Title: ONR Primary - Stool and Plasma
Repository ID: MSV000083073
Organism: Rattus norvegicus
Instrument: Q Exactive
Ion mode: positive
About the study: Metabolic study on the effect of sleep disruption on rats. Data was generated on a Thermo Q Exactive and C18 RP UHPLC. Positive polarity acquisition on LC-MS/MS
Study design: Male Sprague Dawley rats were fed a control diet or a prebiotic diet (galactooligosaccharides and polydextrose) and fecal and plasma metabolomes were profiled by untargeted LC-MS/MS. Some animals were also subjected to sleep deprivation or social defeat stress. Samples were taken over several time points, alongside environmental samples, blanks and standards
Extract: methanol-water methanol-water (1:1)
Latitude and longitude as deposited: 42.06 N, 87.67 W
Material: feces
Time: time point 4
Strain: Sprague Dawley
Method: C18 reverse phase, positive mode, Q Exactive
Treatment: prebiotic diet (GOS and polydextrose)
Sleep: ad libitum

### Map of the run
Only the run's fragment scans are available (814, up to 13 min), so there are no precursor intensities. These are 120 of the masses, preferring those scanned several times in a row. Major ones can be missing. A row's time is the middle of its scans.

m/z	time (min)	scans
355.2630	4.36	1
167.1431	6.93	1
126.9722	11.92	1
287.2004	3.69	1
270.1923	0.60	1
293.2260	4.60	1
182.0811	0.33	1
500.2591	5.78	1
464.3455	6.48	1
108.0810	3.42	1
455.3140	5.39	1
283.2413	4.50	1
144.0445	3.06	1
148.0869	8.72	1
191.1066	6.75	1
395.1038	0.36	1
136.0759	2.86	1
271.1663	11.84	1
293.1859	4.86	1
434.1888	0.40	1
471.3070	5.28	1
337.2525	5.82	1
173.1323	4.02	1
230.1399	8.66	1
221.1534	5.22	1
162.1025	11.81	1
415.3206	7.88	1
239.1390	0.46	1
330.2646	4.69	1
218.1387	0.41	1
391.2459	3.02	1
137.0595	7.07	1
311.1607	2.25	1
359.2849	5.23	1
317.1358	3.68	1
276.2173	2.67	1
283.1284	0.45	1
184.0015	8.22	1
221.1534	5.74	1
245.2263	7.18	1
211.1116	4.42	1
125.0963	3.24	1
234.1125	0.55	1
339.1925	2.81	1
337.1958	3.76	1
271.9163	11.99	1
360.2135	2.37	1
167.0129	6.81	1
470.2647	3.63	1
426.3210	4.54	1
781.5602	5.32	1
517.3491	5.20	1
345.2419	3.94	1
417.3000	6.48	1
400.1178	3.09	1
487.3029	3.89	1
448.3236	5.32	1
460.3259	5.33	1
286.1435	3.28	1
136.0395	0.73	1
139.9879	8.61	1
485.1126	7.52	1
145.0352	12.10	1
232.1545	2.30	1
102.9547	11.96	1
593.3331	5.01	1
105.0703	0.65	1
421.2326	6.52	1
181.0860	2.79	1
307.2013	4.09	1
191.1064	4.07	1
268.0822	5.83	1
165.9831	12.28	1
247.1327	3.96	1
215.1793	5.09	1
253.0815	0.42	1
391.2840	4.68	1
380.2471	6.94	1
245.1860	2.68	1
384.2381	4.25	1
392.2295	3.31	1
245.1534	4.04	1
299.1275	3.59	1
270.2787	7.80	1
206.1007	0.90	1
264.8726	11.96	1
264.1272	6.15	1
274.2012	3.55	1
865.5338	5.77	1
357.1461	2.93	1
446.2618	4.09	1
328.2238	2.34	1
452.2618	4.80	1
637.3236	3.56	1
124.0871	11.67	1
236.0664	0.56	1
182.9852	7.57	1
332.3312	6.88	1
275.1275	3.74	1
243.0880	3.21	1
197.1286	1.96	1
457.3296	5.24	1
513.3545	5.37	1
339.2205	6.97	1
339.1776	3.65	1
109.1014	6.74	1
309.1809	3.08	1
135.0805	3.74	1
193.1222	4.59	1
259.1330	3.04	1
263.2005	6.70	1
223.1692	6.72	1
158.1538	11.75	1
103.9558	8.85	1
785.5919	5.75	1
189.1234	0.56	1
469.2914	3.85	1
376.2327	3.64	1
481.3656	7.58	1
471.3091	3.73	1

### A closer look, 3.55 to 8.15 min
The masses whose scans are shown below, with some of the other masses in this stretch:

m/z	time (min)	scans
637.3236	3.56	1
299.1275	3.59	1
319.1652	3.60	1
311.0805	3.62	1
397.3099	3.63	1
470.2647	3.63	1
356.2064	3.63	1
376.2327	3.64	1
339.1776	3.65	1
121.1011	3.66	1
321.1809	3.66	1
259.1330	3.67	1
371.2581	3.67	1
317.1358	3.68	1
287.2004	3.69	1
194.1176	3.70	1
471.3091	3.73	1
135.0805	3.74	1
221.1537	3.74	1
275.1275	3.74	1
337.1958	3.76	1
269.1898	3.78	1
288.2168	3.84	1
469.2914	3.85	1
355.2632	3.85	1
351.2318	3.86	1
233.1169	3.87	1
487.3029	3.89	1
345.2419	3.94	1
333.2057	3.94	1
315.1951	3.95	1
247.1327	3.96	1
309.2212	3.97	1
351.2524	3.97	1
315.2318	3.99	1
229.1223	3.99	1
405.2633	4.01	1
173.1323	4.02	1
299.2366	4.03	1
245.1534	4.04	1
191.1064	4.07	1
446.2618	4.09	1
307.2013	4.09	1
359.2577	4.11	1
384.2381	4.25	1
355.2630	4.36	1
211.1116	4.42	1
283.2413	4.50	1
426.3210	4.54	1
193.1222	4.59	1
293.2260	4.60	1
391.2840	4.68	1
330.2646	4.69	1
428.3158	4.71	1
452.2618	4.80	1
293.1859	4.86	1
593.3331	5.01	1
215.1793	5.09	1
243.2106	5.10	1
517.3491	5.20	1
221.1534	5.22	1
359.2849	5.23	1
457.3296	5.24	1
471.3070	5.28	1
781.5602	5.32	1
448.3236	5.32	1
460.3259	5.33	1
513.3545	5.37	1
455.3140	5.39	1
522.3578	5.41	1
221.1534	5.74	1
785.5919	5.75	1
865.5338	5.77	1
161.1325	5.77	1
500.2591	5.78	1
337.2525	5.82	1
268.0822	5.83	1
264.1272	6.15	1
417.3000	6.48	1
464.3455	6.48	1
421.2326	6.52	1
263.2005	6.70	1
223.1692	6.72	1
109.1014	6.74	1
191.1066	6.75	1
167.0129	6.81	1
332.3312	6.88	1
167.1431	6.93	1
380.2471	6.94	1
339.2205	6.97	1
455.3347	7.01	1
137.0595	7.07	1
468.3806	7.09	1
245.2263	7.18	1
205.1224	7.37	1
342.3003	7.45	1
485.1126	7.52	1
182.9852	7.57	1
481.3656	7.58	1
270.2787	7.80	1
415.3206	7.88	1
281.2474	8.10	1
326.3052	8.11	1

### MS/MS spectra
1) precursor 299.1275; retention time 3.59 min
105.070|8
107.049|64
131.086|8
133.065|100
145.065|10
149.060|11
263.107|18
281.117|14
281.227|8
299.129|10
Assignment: [M+H]+ of Enterolactone (C18H18O4); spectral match. O=C1OCC(Cc2cccc(O)c2)C1Cc1cccc(O)c1. (Furanoid lignans).
Peak formulas, by exact mass: 105.070 = C8H9+; 107.049 = C7H7O+; 133.065 = C9H9O+; 145.065 = C10H9O+; 149.060 = C9H9O2+; 263.107 = C18H15O2+ (2 H2O lost); 281.117 = C18H17O3+ (H2O lost); 299.129 = precursor

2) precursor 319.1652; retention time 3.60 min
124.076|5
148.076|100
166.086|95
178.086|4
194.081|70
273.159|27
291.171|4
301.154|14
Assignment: C17H23N2O4+; most likely C17H22N2O4 as [M+H]+. No structure assigned. Confidence 0.85.
Peak formulas, by exact mass: 124.076 = C7H10NO+; 148.076 = C9H10NO+; 166.086 = C9H12NO2+; 178.086 = C10H12NO2+; 194.081 = C10H12NO3+; 273.159 = C16H21N2O2+ (CH2O2 lost); 291.171 = C16H23N2O3+ (CO lost); 301.154 = C17H21N2O3+ (H2O lost)

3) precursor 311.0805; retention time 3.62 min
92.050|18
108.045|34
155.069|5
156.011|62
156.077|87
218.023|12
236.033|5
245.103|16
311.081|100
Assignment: [M+H]+, C12H14N4O4S, O=S(=O)(Nc1cc(OC)nc(OC)n1)c1ccc(N)cc1, Sulfadimethoxine [level 2] Could also be Sulfadoxine (COc1ncnc(NS(=O)(=O)c2ccc(N)cc2)c1OC). (Benzene and substituted derivatives).
Peak formulas, by exact mass: 92.050 = C6H6N+; 108.045 = C6H6NO+; 156.011 = C6H6NO2S+; 156.077 = C6H10N3O2+; 218.023 = C6H8N3O4S+ (C6H7N lost); 245.103 = C12H13N4O2+ (H2O2S lost); 311.081 = precursor

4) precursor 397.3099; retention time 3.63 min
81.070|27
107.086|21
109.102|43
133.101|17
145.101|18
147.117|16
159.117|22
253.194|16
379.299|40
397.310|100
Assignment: Ion formula C27H41O2+; adduct and structure open. Confidence 1.00. Likely class: Steroids and steroid derivatives.
Peak formulas, by exact mass: 81.070 = C6H9+; 107.086 = C8H11+; 109.102 = C8H13+; 133.101 = C10H13+; 145.101 = C11H13+; 147.117 = C11H15+; 159.117 = C12H15+; 379.299 = C27H39O+ (H2O lost); 397.310 = precursor

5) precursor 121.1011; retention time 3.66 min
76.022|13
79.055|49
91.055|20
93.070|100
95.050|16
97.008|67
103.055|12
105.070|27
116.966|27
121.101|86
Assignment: Ion formula C9H13+; adduct and structure open. Confidence 1.00.
Peak formulas, by exact mass: 79.055 = C6H7+ (C3H6 lost); 91.055 = C7H7+ (C2H6 lost); 93.070 = C7H9+ (C2H4 lost); 105.070 = C8H9+ (CH4 lost); 121.101 = precursor

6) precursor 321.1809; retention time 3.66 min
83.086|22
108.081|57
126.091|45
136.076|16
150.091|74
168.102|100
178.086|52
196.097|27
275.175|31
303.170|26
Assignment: C17H25N2O4+; most likely C17H24N2O4 as [M+H]+. No structure assigned. Confidence 0.92.
Peak formulas, by exact mass: 83.086 = C6H11+; 108.081 = C7H10N+; 126.091 = C7H12NO+; 136.076 = C8H10NO+; 150.091 = C9H12NO+; 168.102 = C9H14NO2+; 178.086 = C10H12NO2+; 196.097 = C10H14NO3+; 275.175 = C16H23N2O2+ (CH2O2 lost); 303.170 = C17H23N2O3+ (H2O lost)

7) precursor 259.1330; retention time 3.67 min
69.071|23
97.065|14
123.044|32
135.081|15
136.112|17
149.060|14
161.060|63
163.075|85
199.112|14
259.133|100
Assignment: Ion formula C16H19O3+; adduct and structure open. Confidence 1.00.
Peak formulas, by exact mass: 69.071 = C5H9+; 97.065 = C6H9O+; 123.044 = C7H7O2+; 135.081 = C9H11O+; 149.060 = C9H9O2+; 161.060 = C10H9O2+ (C6H10O lost); 163.075 = C10H11O2+ (C6H8O lost); 199.112 = C14H15O+ (C2H4O2 lost); 259.133 = precursor

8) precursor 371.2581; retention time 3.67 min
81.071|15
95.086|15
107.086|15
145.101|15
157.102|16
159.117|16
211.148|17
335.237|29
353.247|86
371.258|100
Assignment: Ion formula C24H35O3+; adduct and structure open. Confidence 1.00. Likely class: Steroids and steroid derivatives.
Peak formulas, by exact mass: 81.071 = C6H9+; 95.086 = C7H11+; 107.086 = C8H11+; 145.101 = C11H13+; 157.102 = C12H13+; 159.117 = C12H15+; 211.148 = C16H19+; 335.237 = C24H31O+ (2 H2O lost); 353.247 = C24H33O2+ (H2O lost); 371.258 = precursor

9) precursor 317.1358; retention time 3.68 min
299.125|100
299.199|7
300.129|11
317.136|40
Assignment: C16H22NaO5+; most likely C16H22O5 as [M+Na]+. No structure assigned. Confidence 0.95.
Peak formulas, by exact mass: 299.125 = C16H20NaO4+ (H2O lost); 317.136 = precursor

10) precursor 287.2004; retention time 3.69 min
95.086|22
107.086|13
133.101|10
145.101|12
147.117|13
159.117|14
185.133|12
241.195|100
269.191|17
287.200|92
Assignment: Ion formula C19H27O2+; adduct and structure open. Confidence 1.00.
Peak formulas, by exact mass: 95.086 = C7H11+; 107.086 = C8H11+; 133.101 = C10H13+; 145.101 = C11H13+; 147.117 = C11H15+; 159.117 = C12H15+; 185.133 = C14H17+; 241.195 = C18H25+ (CH2O2 lost); 269.191 = C19H25O+ (H2O lost); 287.200 = precursor

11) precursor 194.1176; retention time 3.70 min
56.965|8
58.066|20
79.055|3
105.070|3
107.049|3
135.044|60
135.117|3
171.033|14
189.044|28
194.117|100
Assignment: Ion formula C11H16NO2+; adduct and structure open. Confidence 1.00.
Structure candidates for C11H16NO2 [M]+, most likely first: (4-carboxyphenyl)methyl-trimethylazanium, C[N+](C)(C)Cc1ccc(C(=O)O)cc1 0.25; (3-carboxyphenyl)methyl-trimethylazanium, C[N+](C)(C)Cc1cccc(C(=O)O)c1 0.13; something else 0.62
Peak formulas, by exact mass: 58.066 = C3H8N+; 79.055 = C6H7+; 105.070 = C8H9+ (C3H7NO2 lost); 107.049 = C7H7O+ (C4H9NO lost); 135.044 = C8H7O2+ (C3H9N lost); 135.117 = C10H15+ (CHNO2 lost); 194.117 = precursor

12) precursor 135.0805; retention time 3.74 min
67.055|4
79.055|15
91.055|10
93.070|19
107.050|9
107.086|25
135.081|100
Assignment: Ion formula C9H11O+; adduct and structure open. Confidence 1.00.
Peak formulas, by exact mass: 67.055 = C5H7+ (C4H4O lost); 79.055 = C6H7+ (C3H4O lost); 91.055 = C7H7+ (C2H4O lost); 93.070 = C7H9+ (C2H2O lost); 107.050 = C7H7O+ (C2H4 lost); 107.086 = C8H11+ (CO lost); 135.081 = precursor

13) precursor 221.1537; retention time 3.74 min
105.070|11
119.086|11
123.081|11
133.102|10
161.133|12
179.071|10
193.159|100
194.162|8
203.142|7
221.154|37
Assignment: Ion formula C14H21O2+; adduct and structure open. Confidence 1.00.
Peak formulas, by exact mass: 105.070 = C8H9+; 119.086 = C9H11+; 123.081 = C8H11O+ (C6H10O lost); 133.102 = C10H13+ (C4H8O2 lost); 161.133 = C12H17+ (C2H4O2 lost); 193.159 = C13H21O+ (CO lost); 221.154 = precursor

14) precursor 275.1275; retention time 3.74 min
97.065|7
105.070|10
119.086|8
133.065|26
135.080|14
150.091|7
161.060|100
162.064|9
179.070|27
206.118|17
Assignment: Ion formula C16H19O4+; adduct and structure open. Confidence 0.96.
Peak formulas, by exact mass: 97.065 = C6H9O+; 105.070 = C8H9+; 119.086 = C9H11+; 133.065 = C9H9O+; 135.080 = C9H11O+; 161.060 = C10H9O2+; 179.070 = C10H11O3+ (C6H8O lost)

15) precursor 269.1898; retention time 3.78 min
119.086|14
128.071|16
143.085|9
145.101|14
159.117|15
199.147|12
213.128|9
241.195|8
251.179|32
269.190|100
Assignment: Ion formula C19H25O+; adduct and structure open. Confidence 0.92.
Structure candidates, most likely first: 6-Dehydrotestosterone, CC12CCC(=O)C=C1C=CC1C2CCC2(C)C(O)CCC12 as [M+H-H2O]+ 0.29; CC1CC=C2C3C=CC4=CC(=O)CCC4(C)C3CCC21 as [M+H]+ 0.06; CC12CCC=CC1=CCC1C2=CCC2(C)C(=O)CCC12 as [M+H]+ 0.03; something else 0.62
Peak formulas, by exact mass: 119.086 = C9H11+; 145.101 = C11H13+; 159.117 = C12H15+; 213.128 = C15H17O+ (C4H8 lost); 241.195 = C18H25+ (CO lost); 251.179 = C19H23+ (H2O lost); 269.190 = precursor

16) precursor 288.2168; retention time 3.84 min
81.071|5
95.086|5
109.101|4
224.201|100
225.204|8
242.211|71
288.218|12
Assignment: Ion formula C15H30NO4+; adduct and structure open. Confidence 1.00. Likely class: Carboxylic acids and derivatives.
Peak formulas, by exact mass: 81.071 = C6H9+; 95.086 = C7H11+; 109.101 = C8H13+; 224.201 = C14H26NO+ (CH2O2 + H2O lost); 242.211 = C14H28NO2+ (CH2O2 lost); 288.218 = precursor

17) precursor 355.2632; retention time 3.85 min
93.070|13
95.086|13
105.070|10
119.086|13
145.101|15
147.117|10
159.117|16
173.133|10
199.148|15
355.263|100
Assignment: Ion formula C24H35O2+; adduct and structure open. Confidence 1.00. Likely class: Steroids and steroid derivatives.
Peak formulas, by exact mass: 93.070 = C7H9+; 95.086 = C7H11+; 105.070 = C8H9+; 119.086 = C9H11+; 145.101 = C11H13+; 147.117 = C11H15+; 159.117 = C12H15+; 173.133 = C13H17+; 199.148 = C15H19+; 355.263 = precursor

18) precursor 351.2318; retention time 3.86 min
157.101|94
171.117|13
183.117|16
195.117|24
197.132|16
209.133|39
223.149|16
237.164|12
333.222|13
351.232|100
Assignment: Ion formula C24H31O2+; adduct and structure open. Confidence 0.96.
Peak formulas, by exact mass: 157.101 = C12H13+; 171.117 = C13H15+; 183.117 = C14H15+; 195.117 = C15H15+; 197.132 = C15H17+; 209.133 = C16H17+; 223.149 = C17H19+; 237.164 = C18H21+; 333.222 = C24H29O+ (H2O lost); 351.232 = precursor

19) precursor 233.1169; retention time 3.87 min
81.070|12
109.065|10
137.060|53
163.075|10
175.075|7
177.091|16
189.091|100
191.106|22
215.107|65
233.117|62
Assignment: Ion formula C14H17O3+; adduct and structure open. Confidence 1.00.
Peak formulas, by exact mass: 81.070 = C6H9+; 109.065 = C7H9O+; 137.060 = C8H9O2+ (C6H8O lost); 163.075 = C10H11O2+ (C4H6O lost); 175.075 = C11H11O2+ (C3H6O lost); 177.091 = C11H13O2+ (C3H4O lost); 189.091 = C12H13O2+ (C2H4O lost); 191.106 = C12H15O2+ (C2H2O lost); 215.107 = C14H15O2+ (H2O lost); 233.117 = precursor

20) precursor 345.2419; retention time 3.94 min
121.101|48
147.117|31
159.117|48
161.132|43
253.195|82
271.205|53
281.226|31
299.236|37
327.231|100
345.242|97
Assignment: Ion formula C22H33O3+; adduct and structure open. Confidence 1.00.
Structure candidates, most likely first: Dinorhyocholic acid, CC(C(=O)O)C1CCC2C3C(O)C(O)C4CC(O)CCC4(C)C3CCC12C as [M+H-2H2O]+ 0.17; CC1C(=O)OC2CC3C4CCC5CC6OC6CC5(C)C4CCC3(C)C21 as [M+H]+ 0.09; CC1C(=O)OC2CC3C4CCC5CC(O)C(O)CC5(C)C4CCC3(C)C21 as [M+H-H2O]+ 0.07; CC(C(=O)O)C1CCC2C3CC(=O)C45CC4CCC5(C)C3CCC12C as [M+H]+ 0.04; CC1C(=O)OC2CC3C4CCC5CC(=O)CCC5(C)C4CCC3(C)C21 as [M+H]+ 0.04; something else 0.59
Peak formulas, by exact mass: 121.101 = C9H13+; 147.117 = C11H15+; 159.117 = C12H15+; 161.132 = C12H17+; 253.195 = C19H25+ (C3H8O3 lost); 271.205 = C19H27O+ (C3H6O2 lost); 281.226 = C21H29+ (CH2O2 + H2O lost); 327.231 = C22H31O2+ (H2O lost); 345.242 = precursor

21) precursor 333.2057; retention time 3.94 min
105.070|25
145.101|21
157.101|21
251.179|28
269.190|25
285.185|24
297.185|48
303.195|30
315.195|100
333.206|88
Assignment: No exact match. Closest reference: 14-Hydroxy-Parthenolide, C=C1C(=O)OC2C1CCC(CO)=CCCC1(C)OC21 ([M+H]+ 265.1434), shifted by +68.0626 (+C5H8). Likely C20H28O4, observed as [M+H]+. The formula is firmer than the structure.
Peak formulas, by exact mass: 105.070 = C8H9+; 145.101 = C11H13+; 157.101 = C12H13+; 251.179 = C19H23+; 269.190 = C19H25O+ (CH2O2 + H2O lost); 285.185 = C19H25O2+ (CH4O2 lost); 297.185 = C20H25O2+ (2 H2O lost); 303.195 = C19H27O3+ (CH2O lost); 315.195 = C20H27O3+ (H2O lost); 333.206 = precursor

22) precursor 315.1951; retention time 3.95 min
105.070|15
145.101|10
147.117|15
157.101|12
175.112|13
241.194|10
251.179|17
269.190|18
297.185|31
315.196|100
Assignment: Elutes with scan 21, and the two masses fit one molecule, C20H28O4, as [M+H]+ there and [M+H-H2O]+ here. The ion is then C20H27O3+.
Peak formulas, by exact mass: 105.070 = C8H9+; 145.101 = C11H13+; 147.117 = C11H15+; 157.101 = C12H13+; 251.179 = C19H23+ (CH2O2 + H2O lost); 269.190 = C19H25O+ (CH2O2 lost); 297.185 = C20H25O2+ (H2O lost); 315.196 = precursor

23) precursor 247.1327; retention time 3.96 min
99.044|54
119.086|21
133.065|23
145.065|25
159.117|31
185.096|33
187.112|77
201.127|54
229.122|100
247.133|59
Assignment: Ion formula C15H19O3+; adduct and structure open. Confidence 1.00.
Peak formulas, by exact mass: 99.044 = C5H7O2+; 119.086 = C9H11+; 133.065 = C9H9O+; 145.065 = C10H9O+; 159.117 = C12H15+ (C3H4O3 lost); 185.096 = C13H13O+ (C2H6O2 lost); 187.112 = C13H15O+ (C2H4O2 lost); 201.127 = C14H17O+ (CH2O2 lost); 229.122 = C15H17O2+ (H2O lost); 247.133 = precursor

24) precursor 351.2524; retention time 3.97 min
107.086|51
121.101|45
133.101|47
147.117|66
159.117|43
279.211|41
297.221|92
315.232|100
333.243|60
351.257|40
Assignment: C21H35O4+; most likely C21H34O4 as [M+H]+. No structure assigned. Confidence 0.95. Likely class: Steroids and steroid derivatives.
Structure candidates for C21H34O4 [M+H]+, most likely first: 3alpha,20alpha,21-Trihydroxy-5beta-pregnane-11-one, CC12CC(=O)C3C(CCC4CC(O)CCC43C)C1CCC2C(O)CO 0.30; Pregnanetriolone, CC(O)C1(O)CCC2C3CCC4CC(O)CCC4(C)C3C(=O)CC21C 0.07; something else 0.63
Peak formulas, by exact mass: 107.086 = C8H11+; 121.101 = C9H13+; 133.101 = C10H13+; 147.117 = C11H15+; 159.117 = C12H15+; 279.211 = C21H27+; 297.221 = C21H29O+ (3 H2O lost); 315.232 = C21H31O2+ (2 H2O lost); 333.243 = C21H33O3+ (H2O lost); 351.257 = precursor

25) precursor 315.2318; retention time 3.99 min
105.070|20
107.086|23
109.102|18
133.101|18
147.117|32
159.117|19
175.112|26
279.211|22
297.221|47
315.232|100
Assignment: Elutes with scan 24, and the two masses fit one molecule, C21H34O4, as [M+H]+ there and [M+H-2H2O]+ here. That would make the ion C21H31O2+.
Peak formulas, by exact mass: 105.070 = C8H9+; 107.086 = C8H11+; 109.102 = C8H13+; 133.101 = C10H13+; 147.117 = C11H15+; 159.117 = C12H15+; 175.112 = C12H15O+; 279.211 = C21H27+ (2 H2O lost); 297.221 = C21H29O+ (H2O lost); 315.232 = precursor

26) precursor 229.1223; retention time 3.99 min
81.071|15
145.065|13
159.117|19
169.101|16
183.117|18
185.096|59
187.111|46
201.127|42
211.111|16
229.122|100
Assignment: Ion formula C15H17O2+; adduct and structure open. Confidence 1.00.
Peak formulas, by exact mass: 81.071 = C6H9+; 145.065 = C10H9O+ (C5H8O lost); 159.117 = C12H15+ (C3H2O2 lost); 169.101 = C13H13+ (C2H4O2 lost); 183.117 = C14H15+ (CH2O2 lost); 185.096 = C13H13O+ (C2H4O lost); 187.111 = C13H15O+ (C2H2O lost); 201.127 = C14H17O+ (CO lost); 211.111 = C15H15O+ (H2O lost); 229.122 = precursor

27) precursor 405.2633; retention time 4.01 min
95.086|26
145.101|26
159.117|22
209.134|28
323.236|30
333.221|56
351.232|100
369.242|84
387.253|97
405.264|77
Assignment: C24H37O5+; most likely C24H36O5 as [M+H]+. No structure assigned. Confidence 0.84. Likely class: Steroids and steroid derivatives.
Structure candidates for C24H36O5 [M+H]+, most likely first: 12alpha-hydroxy-3,7-diketocholanic acid, CC(CCC(=O)O)C1CCC2C3C(=O)CC4CC(=O)CCC4(C)C3CC(O)C12C 0.15; 3alpha,12alpha-Dihydroxy-6-oxo-5beta-chol-7-en-24-oic Acid, CC(CCC(=O)O)C1CCC2C3=CC(=O)C4CC(O)CCC4(C)C3CC(O)C21C 0.09; 6,7-diketolithocholic acid, CC(CCC(=O)O)C1CCC2C3C(=O)C(=O)C4CC(O)CCC4(C)C3CCC12C 0.04; 3alpha-Hydroxy-1,7-dioxo-5beta-cholan-24-oic Acid, CC(CCC(=O)O)C1CCC2C3C(=O)CC4CC(O)CC(=O)C4(C)C3CCC12C 0.04; 2beta,3beta-Dihydroxy-6-oxo-5alpha-chol-7-en-24-oic acid, CC(CCC(=O)O)C1CCC2C3=CC(=O)C4CC(O)C(O)CC4(C)C3CCC21C 0.03; something else 0.65
Peak formulas, by exact mass: 95.086 = C7H11+; 145.101 = C11H13+; 159.117 = C12H15+; 323.236 = C23H31O+; 333.221 = C24H29O+; 351.232 = C24H31O2+ (3 H2O lost); 369.242 = C24H33O3+ (2 H2O lost); 387.253 = C24H35O4+ (H2O lost); 405.264 = precursor

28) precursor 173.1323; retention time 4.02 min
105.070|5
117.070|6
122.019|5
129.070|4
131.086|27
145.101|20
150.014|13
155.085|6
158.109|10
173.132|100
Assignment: Ion formula C13H17+; adduct and structure open. Confidence 1.00.
Structure candidates, most likely first: 4,6,7-trimethyl-1,2,3,4-tetrahydronaphthalen-1-ol, Cc1cc2c(cc1C)C(O)CCC2C as [M+H-H2O]+ 0.05; 2,2,4,7-tetramethyl-1,3-dihydroinden-1-ol, Cc1ccc(C)c2c1CC(C)(C)C2O as [M+H-H2O]+ 0.04; 1,1,6-Trimethyl-1,2-dihydronaphthalene, Cc1ccc2c(c1)C=CCC2(C)C as [M+H]+ 0.03; something else 0.88
Peak formulas, by exact mass: 105.070 = C8H9+ (C5H8 lost); 117.070 = C9H9+ (C4H8 lost); 129.070 = C10H9+ (C3H8 lost); 131.086 = C10H11+ (C3H6 lost); 145.101 = C11H13+ (C2H4 lost); 158.109 = C12H14+•; 173.132 = precursor

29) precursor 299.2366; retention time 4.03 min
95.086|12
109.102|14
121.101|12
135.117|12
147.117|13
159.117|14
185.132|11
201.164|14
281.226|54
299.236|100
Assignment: Ion formula C21H31O+; adduct and structure open. Confidence 1.00. Likely class: Steroids and steroid derivatives.
Peak formulas, by exact mass: 95.086 = C7H11+; 109.102 = C8H13+; 121.101 = C9H13+; 135.117 = C10H15+; 147.117 = C11H15+; 159.117 = C12H15+; 185.132 = C14H17+; 201.164 = C15H21+ (C6H10O lost); 281.226 = C21H29+ (H2O lost); 299.236 = precursor

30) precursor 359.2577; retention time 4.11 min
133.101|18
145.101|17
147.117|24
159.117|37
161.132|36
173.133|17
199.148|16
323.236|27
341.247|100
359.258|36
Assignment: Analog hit: a known compound | CC(CCC(=O)O)C1CCC2C3C(O)C(C)C4CC(O)CCC4(C)C3CC(O)C12C | [M+H-2H2O]+ | delta -28.0313 | -C2H4. Ion formula C23H35O3+. The formula is firmer than the structure.
Peak formulas, by exact mass: 133.101 = C10H13+; 145.101 = C11H13+; 147.117 = C11H15+; 159.117 = C12H15+; 161.132 = C12H17+; 173.133 = C13H17+; 199.148 = C15H19+; 341.247 = C23H33O2+ (H2O lost); 359.258 = precursor

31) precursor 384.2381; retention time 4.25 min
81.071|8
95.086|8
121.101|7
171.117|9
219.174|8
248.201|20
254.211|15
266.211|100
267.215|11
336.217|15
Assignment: Best ion formula, uncertain: C20H34NO6+. Confidence 0.76.
Peak formulas, by exact mass: 81.071 = C6H9+; 95.086 = C7H11+; 121.101 = C9H13+; 171.117 = C13H15+; 219.174 = C15H23O+; 248.201 = C16H26NO+; 254.211 = C15H28NO2+; 266.211 = C16H28NO2+; 336.217 = C19H30NO4+ (CH4O2 lost)

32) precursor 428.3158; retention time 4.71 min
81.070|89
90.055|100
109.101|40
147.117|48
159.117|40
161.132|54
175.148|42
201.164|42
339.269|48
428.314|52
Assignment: Ion formula C27H42NO3+; adduct and structure open. Confidence 1.00. Likely class: Steroids and steroid derivatives.
Peak formulas, by exact mass: 81.070 = C6H9+; 90.055 = C3H8NO2+; 109.101 = C8H13+; 147.117 = C11H15+; 159.117 = C12H15+; 161.132 = C12H17+; 175.148 = C13H19+; 201.164 = C15H21+; 339.269 = C24H35O+ (C3H7NO2 lost); 428.314 = precursor

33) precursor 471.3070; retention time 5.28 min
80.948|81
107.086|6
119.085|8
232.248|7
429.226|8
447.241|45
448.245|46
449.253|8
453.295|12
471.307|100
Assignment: Best ion formula, uncertain: C27H44NaO5+. A better scan would help confirm this. Much of the strong signal is not assigned to this ion.

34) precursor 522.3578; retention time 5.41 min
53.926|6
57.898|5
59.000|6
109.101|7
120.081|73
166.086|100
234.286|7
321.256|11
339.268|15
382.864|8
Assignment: Ion formula C33H48NO4+; adduct and structure open. Confidence 1.00. Likely class: Steroids and steroid derivatives.
Structure candidates for C33H47NO4 [M+H]+, most likely first: CC(CCC(=O)NC(Cc1ccccc1)C(=O)O)C1CCC2C3CC=C4CC(O)CCC4(C)C3CCC12C 0.48; something else 0.52
Peak formulas, by exact mass: 109.101 = C8H13+; 120.081 = C8H10N+; 166.086 = C9H12NO2+; 339.268 = C24H35O+

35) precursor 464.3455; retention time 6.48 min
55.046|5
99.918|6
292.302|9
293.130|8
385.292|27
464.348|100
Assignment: Best ion formula, uncertain: C28H47O5+. The selected precursor is its M+1 isotope peak.

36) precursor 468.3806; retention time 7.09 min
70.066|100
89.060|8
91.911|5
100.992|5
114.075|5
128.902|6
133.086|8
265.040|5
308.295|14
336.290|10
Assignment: Ion formula C26H50N3O4+; adduct and structure open. Confidence 0.93.
Peak formulas, by exact mass: 70.066 = C4H8N+; 308.295 = C20H38NO+; 336.290 = C21H38NO2+

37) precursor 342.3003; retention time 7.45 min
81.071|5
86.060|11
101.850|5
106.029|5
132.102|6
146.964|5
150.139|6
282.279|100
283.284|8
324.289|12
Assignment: Ion formula C20H40NO3+; adduct and structure open. Confidence 1.00.
Structure candidates, most likely first: CCCCCCCCCCCCCCCC(=O)C(CO)NC(C)=O as [M+H]+ (in silico) 0.16; [(2S,3S,4R)-2-amino-3,4-dihydroxyoctadecyl] acetate, CCCCCCCCCCCCCCC(O)C(O)C(N)COC(C)=O as [M+H-H2O]+ 0.04; something else 0.80
Peak formulas, by exact mass: 81.071 = C6H9+; 86.060 = C4H8NO+; 132.102 = C6H14NO2+; 282.279 = C18H36NO+ (C2H4O2 lost)

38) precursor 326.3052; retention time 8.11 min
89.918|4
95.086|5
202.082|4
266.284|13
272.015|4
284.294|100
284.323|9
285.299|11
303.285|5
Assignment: Best ion formula, uncertain: C20H40NO2+. Another ion of the same compound would help confirm this. Confidence 0.59.
Peak formulas, by exact mass: 95.086 = C7H11+; 266.284 = C18H36N+ (C2H4O2 lost); 284.294 = C18H38NO+ (C2H2O lost)

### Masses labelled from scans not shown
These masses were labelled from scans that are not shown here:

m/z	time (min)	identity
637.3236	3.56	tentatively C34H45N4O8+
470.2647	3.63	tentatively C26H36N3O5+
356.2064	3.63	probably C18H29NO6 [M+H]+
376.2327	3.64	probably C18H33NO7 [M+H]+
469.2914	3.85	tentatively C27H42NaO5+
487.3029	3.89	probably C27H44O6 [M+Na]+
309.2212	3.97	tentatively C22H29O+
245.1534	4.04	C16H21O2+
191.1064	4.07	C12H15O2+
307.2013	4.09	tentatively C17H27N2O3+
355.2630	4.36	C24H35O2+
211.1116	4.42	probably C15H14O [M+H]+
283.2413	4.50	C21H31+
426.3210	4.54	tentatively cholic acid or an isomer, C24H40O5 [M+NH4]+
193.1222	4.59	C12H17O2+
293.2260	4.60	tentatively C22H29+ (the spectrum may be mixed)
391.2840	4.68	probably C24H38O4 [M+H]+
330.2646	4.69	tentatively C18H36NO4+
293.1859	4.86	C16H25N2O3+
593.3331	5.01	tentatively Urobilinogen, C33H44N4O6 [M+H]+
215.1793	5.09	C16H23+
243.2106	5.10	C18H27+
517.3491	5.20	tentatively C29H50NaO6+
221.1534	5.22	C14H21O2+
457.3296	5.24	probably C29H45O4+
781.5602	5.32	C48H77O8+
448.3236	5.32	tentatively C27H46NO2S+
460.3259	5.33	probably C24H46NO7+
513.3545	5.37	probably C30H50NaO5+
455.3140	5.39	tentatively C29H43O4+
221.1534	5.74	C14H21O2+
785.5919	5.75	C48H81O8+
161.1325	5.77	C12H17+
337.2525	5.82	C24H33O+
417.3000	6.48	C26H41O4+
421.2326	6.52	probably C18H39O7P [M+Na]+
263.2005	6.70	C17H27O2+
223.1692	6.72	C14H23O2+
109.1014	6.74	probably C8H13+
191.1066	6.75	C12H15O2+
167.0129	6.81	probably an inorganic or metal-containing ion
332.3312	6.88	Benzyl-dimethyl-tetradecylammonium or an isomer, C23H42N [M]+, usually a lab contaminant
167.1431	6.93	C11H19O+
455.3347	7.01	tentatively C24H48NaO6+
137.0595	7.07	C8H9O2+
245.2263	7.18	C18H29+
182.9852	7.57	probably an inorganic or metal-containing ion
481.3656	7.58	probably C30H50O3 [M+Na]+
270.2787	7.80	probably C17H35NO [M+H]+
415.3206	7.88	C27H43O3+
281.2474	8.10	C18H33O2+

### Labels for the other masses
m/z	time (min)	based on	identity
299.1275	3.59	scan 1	putatively Enterolactone, C18H18O4 [M+H]+
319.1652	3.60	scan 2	probably C17H22N2O4 [M+H]+
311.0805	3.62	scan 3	putatively Sulfadimethoxine or an isomer, C12H14N4O4S [M+H]+, often an added standard
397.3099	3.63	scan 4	C27H41O2+
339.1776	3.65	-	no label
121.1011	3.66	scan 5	C9H13+
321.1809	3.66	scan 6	probably C17H24N2O4 [M+H]+
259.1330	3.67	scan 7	C16H19O3+
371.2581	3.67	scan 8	C24H35O3+
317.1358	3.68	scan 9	probably C16H22O5 [M+Na]+
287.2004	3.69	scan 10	C19H27O2+
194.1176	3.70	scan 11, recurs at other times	C11H16NO2+ (perhaps background, or a peak's tail)
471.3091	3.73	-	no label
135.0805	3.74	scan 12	C9H11O+
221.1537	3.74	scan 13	C14H21O2+
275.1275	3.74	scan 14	C16H19O4+
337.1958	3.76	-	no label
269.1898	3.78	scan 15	C19H25O+
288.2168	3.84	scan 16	C15H30NO4+
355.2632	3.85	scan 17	C24H35O2+
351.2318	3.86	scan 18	C24H31O2+
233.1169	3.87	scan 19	C14H17O3+
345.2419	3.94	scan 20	C22H33O3+
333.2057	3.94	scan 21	probably C20H28O4 [M+H]+
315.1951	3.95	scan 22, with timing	probably [M+H-H2O]+ of the molecule that gives 333.2057 (C20H28O4)
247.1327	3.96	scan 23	C15H19O3+
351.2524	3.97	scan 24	probably C21H34O4 [M+H]+
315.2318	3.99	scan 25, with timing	probably [M+H-2H2O]+ of the molecule that gives 351.2524 (C21H34O4)
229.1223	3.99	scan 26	C15H17O2+
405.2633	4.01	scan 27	probably C24H36O5 [M+H]+
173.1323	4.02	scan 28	C13H17+
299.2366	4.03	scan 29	C21H31O+
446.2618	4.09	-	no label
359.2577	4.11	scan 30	C23H35O3+
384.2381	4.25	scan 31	tentatively C20H34NO6+
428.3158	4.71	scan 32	C27H42NO3+
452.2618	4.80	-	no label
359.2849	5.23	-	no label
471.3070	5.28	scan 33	tentatively C27H44NaO5+ (the spectrum may be mixed)
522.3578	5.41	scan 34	C33H48NO4+
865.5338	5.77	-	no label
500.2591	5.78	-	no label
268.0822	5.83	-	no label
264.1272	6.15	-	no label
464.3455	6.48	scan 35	perhaps an isotope peak of C28H47O5+
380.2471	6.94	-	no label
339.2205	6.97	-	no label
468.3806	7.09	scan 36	C26H50N3O4+
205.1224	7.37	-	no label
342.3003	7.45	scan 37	C20H40NO3+
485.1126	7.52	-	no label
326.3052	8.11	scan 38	tentatively C20H40NO2+

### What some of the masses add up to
- At 3.94 min, 2 masses probably come from one molecule, C20H28O4: 333.2057 [M+H]+ and 315.1951 [M+H-H2O]+.
- At 3.97 min, 2 masses probably come from one molecule, C21H34O4: 351.2524 [M+H]+ and 315.2318 [M+H-2H2O]+.